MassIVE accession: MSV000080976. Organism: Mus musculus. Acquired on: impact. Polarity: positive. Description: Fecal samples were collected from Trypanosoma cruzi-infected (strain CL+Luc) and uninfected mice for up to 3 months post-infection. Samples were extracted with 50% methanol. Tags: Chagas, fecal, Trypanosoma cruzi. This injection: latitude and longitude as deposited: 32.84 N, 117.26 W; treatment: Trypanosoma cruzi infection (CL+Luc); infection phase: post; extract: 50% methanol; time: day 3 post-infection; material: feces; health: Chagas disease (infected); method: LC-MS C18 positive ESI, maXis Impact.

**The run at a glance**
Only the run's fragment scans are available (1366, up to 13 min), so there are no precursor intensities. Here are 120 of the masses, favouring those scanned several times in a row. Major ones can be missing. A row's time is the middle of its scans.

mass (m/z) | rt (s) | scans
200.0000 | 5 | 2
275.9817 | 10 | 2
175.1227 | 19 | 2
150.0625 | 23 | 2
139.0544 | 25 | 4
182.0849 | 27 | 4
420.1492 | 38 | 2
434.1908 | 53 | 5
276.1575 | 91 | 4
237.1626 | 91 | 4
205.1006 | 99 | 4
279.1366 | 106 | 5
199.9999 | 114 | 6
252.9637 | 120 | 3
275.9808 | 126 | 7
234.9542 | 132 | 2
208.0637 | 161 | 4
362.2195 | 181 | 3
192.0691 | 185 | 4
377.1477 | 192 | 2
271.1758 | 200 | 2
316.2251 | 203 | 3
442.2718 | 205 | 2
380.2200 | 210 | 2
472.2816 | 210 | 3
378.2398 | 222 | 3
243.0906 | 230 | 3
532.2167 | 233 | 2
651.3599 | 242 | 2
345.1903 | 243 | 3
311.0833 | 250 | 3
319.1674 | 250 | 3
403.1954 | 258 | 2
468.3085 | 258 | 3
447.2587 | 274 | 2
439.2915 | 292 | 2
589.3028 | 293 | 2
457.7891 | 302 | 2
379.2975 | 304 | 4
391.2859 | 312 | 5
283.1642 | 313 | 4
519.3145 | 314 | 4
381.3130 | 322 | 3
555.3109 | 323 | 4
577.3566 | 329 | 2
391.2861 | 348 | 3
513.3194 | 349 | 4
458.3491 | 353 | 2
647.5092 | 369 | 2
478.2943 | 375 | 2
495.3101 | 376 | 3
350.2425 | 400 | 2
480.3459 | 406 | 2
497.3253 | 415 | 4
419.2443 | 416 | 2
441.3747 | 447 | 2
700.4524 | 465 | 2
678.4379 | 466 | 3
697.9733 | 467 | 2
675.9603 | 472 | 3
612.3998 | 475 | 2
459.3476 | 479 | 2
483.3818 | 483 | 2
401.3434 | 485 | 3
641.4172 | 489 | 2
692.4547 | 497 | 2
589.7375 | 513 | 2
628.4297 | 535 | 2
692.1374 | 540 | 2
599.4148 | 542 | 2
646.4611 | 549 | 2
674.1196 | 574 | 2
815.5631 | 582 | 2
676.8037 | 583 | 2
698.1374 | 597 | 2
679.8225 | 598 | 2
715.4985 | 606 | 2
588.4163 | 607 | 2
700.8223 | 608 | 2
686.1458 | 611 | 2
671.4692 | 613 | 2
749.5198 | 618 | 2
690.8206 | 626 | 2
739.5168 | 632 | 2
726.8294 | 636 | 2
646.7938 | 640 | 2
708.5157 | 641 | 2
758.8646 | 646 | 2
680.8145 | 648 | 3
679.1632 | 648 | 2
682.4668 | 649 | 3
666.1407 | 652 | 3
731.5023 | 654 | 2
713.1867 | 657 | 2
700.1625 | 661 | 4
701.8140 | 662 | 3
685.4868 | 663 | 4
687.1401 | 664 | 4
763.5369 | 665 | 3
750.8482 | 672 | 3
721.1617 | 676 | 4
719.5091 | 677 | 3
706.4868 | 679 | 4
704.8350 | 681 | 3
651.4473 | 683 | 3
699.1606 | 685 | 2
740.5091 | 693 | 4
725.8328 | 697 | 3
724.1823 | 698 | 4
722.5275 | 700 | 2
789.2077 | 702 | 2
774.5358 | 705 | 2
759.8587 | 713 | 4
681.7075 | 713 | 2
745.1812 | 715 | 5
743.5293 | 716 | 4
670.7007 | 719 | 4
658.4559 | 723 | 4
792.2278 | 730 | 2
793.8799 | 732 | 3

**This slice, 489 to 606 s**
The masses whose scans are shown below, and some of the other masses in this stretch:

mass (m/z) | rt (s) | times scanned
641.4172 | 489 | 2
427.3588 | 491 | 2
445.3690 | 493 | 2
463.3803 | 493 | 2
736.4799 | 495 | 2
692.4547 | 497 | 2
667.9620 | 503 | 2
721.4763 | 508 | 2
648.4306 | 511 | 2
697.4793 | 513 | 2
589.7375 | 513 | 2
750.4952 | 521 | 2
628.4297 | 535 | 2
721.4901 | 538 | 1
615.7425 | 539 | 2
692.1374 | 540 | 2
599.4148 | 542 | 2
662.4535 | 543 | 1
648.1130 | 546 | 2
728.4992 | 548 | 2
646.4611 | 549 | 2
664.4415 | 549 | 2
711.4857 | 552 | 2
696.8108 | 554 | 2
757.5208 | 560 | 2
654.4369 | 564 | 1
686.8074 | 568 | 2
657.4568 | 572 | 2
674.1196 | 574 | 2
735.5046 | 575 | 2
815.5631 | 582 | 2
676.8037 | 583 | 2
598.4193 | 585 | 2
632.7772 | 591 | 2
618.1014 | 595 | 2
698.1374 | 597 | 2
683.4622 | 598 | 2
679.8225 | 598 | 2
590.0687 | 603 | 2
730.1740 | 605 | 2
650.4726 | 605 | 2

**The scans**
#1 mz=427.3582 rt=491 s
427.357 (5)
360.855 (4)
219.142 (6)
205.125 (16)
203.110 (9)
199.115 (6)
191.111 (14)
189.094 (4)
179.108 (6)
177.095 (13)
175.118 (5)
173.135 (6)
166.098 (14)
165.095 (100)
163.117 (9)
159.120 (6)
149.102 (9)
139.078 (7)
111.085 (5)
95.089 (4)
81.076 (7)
Tentative composition C29H47O2+. A better scan would help confirm this. Much of the strong signal is not assigned to this ion.

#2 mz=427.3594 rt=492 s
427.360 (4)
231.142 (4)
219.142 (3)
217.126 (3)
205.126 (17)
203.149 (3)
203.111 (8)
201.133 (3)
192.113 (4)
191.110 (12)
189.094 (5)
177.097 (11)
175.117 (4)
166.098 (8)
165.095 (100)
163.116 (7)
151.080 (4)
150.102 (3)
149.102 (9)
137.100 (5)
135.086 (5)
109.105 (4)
Tentative composition C29H47O2+. A better scan would help confirm this. Much of the strong signal is not assigned to this ion.

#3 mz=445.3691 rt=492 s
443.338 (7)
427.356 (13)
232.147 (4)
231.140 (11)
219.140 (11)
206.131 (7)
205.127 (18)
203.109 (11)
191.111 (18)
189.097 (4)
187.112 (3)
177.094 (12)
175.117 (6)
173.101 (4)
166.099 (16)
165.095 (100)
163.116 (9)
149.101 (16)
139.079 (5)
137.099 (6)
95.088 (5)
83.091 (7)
Tentative composition C29H49O3+. A better scan would help confirm this. Much of the strong signal is not assigned to this ion.

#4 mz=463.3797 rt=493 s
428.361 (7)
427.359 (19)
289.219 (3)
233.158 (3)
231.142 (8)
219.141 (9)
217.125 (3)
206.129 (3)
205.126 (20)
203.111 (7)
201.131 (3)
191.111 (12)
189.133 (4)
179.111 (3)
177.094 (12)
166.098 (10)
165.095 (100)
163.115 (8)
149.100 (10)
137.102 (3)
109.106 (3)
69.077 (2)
Tentative composition C29H51O4+. This ion alone may not settle the call. Much of the strong signal is not assigned to this ion.

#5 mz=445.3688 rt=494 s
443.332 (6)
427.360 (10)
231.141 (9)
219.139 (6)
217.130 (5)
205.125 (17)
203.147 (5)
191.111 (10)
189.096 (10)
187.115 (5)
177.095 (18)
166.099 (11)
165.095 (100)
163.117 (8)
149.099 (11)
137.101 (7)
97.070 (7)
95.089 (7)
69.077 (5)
Tentative composition C29H49O3+. A better scan would help confirm this. Much of the strong signal is not assigned to this ion.

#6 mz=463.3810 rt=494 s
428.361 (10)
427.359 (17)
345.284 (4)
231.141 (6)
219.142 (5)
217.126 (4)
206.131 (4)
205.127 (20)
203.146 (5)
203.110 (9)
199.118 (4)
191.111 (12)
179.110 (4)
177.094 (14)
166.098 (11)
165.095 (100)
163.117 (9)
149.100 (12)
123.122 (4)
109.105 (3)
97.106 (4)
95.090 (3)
Tentative composition C29H51O4+. This ion alone may not settle the call. Much of the strong signal is not assigned to this ion.

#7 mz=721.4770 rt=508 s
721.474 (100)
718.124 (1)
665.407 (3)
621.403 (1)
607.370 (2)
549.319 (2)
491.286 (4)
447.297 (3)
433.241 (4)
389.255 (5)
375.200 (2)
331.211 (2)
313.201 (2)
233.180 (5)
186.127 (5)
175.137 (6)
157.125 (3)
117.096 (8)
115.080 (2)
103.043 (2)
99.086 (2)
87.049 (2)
Unknown.

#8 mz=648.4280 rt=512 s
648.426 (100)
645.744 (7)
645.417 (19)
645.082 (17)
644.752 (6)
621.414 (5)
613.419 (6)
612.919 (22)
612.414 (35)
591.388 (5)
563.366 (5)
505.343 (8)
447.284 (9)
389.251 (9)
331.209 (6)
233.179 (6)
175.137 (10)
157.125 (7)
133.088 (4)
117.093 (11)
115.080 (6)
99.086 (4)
Mass differences fit 2 H2O to 612.414.

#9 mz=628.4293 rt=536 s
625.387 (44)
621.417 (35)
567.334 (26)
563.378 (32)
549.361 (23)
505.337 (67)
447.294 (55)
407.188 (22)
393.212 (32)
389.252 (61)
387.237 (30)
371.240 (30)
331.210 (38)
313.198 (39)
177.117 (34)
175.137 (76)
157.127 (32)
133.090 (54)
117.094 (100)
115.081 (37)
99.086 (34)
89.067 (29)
Likely siloxane background ion. A better scan would help confirm this. Estimated probability 0.93.

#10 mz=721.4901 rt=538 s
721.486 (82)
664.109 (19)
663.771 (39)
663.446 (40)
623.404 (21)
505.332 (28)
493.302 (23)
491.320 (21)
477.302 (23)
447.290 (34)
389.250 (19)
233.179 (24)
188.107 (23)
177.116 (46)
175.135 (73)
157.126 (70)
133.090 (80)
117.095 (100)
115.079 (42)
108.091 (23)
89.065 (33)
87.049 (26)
Tentative composition C39H70NaO10+. This spectrum alone may not be enough to confirm it. Much of the strong signal is not assigned to this ion.

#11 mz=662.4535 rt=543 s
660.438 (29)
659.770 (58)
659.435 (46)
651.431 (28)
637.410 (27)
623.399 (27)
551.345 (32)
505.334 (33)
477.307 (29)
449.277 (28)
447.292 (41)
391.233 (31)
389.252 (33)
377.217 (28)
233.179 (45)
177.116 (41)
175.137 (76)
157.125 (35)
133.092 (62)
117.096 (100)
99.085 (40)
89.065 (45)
Tentative composition C34H64NO11+. This spectrum alone may not be enough to confirm it. Estimated probability 0.60.
Peak assignments:
m/z 551.345 C27H51O11+
m/z 477.307 C24H45O9+
m/z 449.277 C22H41O9+
m/z 391.233 C19H35O8+
m/z 377.217 C18H33O8+
m/z 157.125 C9H17O2+

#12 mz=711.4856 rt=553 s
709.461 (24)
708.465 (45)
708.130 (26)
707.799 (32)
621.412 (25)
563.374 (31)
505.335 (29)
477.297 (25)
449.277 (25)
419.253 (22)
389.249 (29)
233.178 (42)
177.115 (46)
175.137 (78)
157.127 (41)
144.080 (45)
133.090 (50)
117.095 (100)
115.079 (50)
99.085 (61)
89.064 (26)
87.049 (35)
Not annotated.

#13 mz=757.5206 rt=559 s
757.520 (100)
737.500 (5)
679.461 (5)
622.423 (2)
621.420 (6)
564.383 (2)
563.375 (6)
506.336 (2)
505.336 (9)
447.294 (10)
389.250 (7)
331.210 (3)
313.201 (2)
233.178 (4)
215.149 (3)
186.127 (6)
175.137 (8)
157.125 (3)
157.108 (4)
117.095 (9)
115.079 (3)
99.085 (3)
No confident match or formula.

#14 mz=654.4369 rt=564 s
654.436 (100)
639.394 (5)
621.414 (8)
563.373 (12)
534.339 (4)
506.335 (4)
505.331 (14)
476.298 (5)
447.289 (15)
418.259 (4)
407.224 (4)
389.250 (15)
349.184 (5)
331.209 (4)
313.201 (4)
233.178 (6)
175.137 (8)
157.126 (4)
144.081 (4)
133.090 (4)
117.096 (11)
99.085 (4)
Mass differences fit C3H9NO2 to 563.373.

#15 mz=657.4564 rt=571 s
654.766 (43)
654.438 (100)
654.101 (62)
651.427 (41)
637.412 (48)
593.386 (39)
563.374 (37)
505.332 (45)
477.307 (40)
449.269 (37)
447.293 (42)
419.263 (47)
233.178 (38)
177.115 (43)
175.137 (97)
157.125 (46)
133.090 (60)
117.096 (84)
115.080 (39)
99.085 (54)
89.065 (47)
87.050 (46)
Tentative composition C34H66NaO10+. This spectrum alone may not be enough to confirm it. Much of the strong signal is not assigned to this ion.

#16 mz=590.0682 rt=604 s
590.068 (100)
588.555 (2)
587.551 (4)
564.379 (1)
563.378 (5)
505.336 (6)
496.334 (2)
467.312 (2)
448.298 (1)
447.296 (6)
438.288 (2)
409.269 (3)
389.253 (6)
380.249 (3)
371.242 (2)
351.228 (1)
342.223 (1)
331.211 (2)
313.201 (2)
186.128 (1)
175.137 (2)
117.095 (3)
Likely inorganic or metal-containing ion. A better scan would help confirm this. Estimated probability 0.78.

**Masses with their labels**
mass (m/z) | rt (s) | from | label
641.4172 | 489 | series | probably a PEG-type polymer or detergent, one of a series with steps of C2H4O
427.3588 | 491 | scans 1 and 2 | tentatively C29H47O2+ (the spectrum may be mixed)
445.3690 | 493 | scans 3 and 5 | tentatively C29H49O3+ (the spectrum may be mixed)
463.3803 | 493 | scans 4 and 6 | tentatively C29H51O4+ (the spectrum may be mixed)
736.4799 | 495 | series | probably a PEG-type polymer or detergent, one of a series with steps of C2H4O
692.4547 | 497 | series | probably a PEG-type polymer or detergent, one of a series with steps of C2H4O
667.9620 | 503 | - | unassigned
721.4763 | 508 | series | probably a PEG-type polymer or detergent, one of a series with steps of C2H4O
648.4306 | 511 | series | probably a PEG-type polymer or detergent, one of a series with steps of C2H4O
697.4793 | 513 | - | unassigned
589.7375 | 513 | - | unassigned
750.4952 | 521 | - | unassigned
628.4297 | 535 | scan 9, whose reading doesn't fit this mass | unassigned
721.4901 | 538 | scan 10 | tentatively C39H70NaO10+ (the spectrum may be mixed), in a PEG-type series, so probably a contaminant
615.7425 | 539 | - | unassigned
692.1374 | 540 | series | probably a PEG-type polymer or detergent, one of a series with steps of C2H4O
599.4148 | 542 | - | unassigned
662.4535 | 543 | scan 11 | tentatively C34H64NO11+
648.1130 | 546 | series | probably a PEG-type polymer or detergent, one of a series with steps of C2H4O
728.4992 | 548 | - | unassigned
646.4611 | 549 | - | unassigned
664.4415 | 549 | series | probably a PEG-type polymer or detergent, one of a series with steps of C2H4O
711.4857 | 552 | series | probably a PEG-type polymer or detergent, one of a series with steps of C2H4O
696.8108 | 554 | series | probably a PEG-type polymer or detergent, one of a series with steps of C2H4O
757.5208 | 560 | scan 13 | unassigned
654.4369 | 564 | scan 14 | unassigned
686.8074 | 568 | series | probably a PEG-type polymer or detergent, one of a series with steps of C2H4O
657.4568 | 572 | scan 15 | tentatively C34H66NaO10+ (the spectrum may be mixed), in a PEG-type series, so probably a contaminant
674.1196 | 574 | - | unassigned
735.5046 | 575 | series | probably a PEG-type polymer or detergent, one of a series with steps of C2H4O
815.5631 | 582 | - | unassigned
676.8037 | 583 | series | probably a PEG-type polymer or detergent, one of a series with steps of C2H4O
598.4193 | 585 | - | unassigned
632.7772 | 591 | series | probably a PEG-type polymer or detergent, one of a series with steps of C2H4O
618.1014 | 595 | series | probably a PEG-type polymer or detergent, one of a series with steps of C2H4O
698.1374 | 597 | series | probably a PEG-type polymer or detergent, one of a series with steps of C2H4O
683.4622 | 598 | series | probably a PEG-type polymer or detergent, one of a series with steps of C2H4O
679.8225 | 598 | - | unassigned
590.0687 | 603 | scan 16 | probably an inorganic or metal-containing ion
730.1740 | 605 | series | probably a PEG-type polymer or detergent, one of a series with steps of C2H4O
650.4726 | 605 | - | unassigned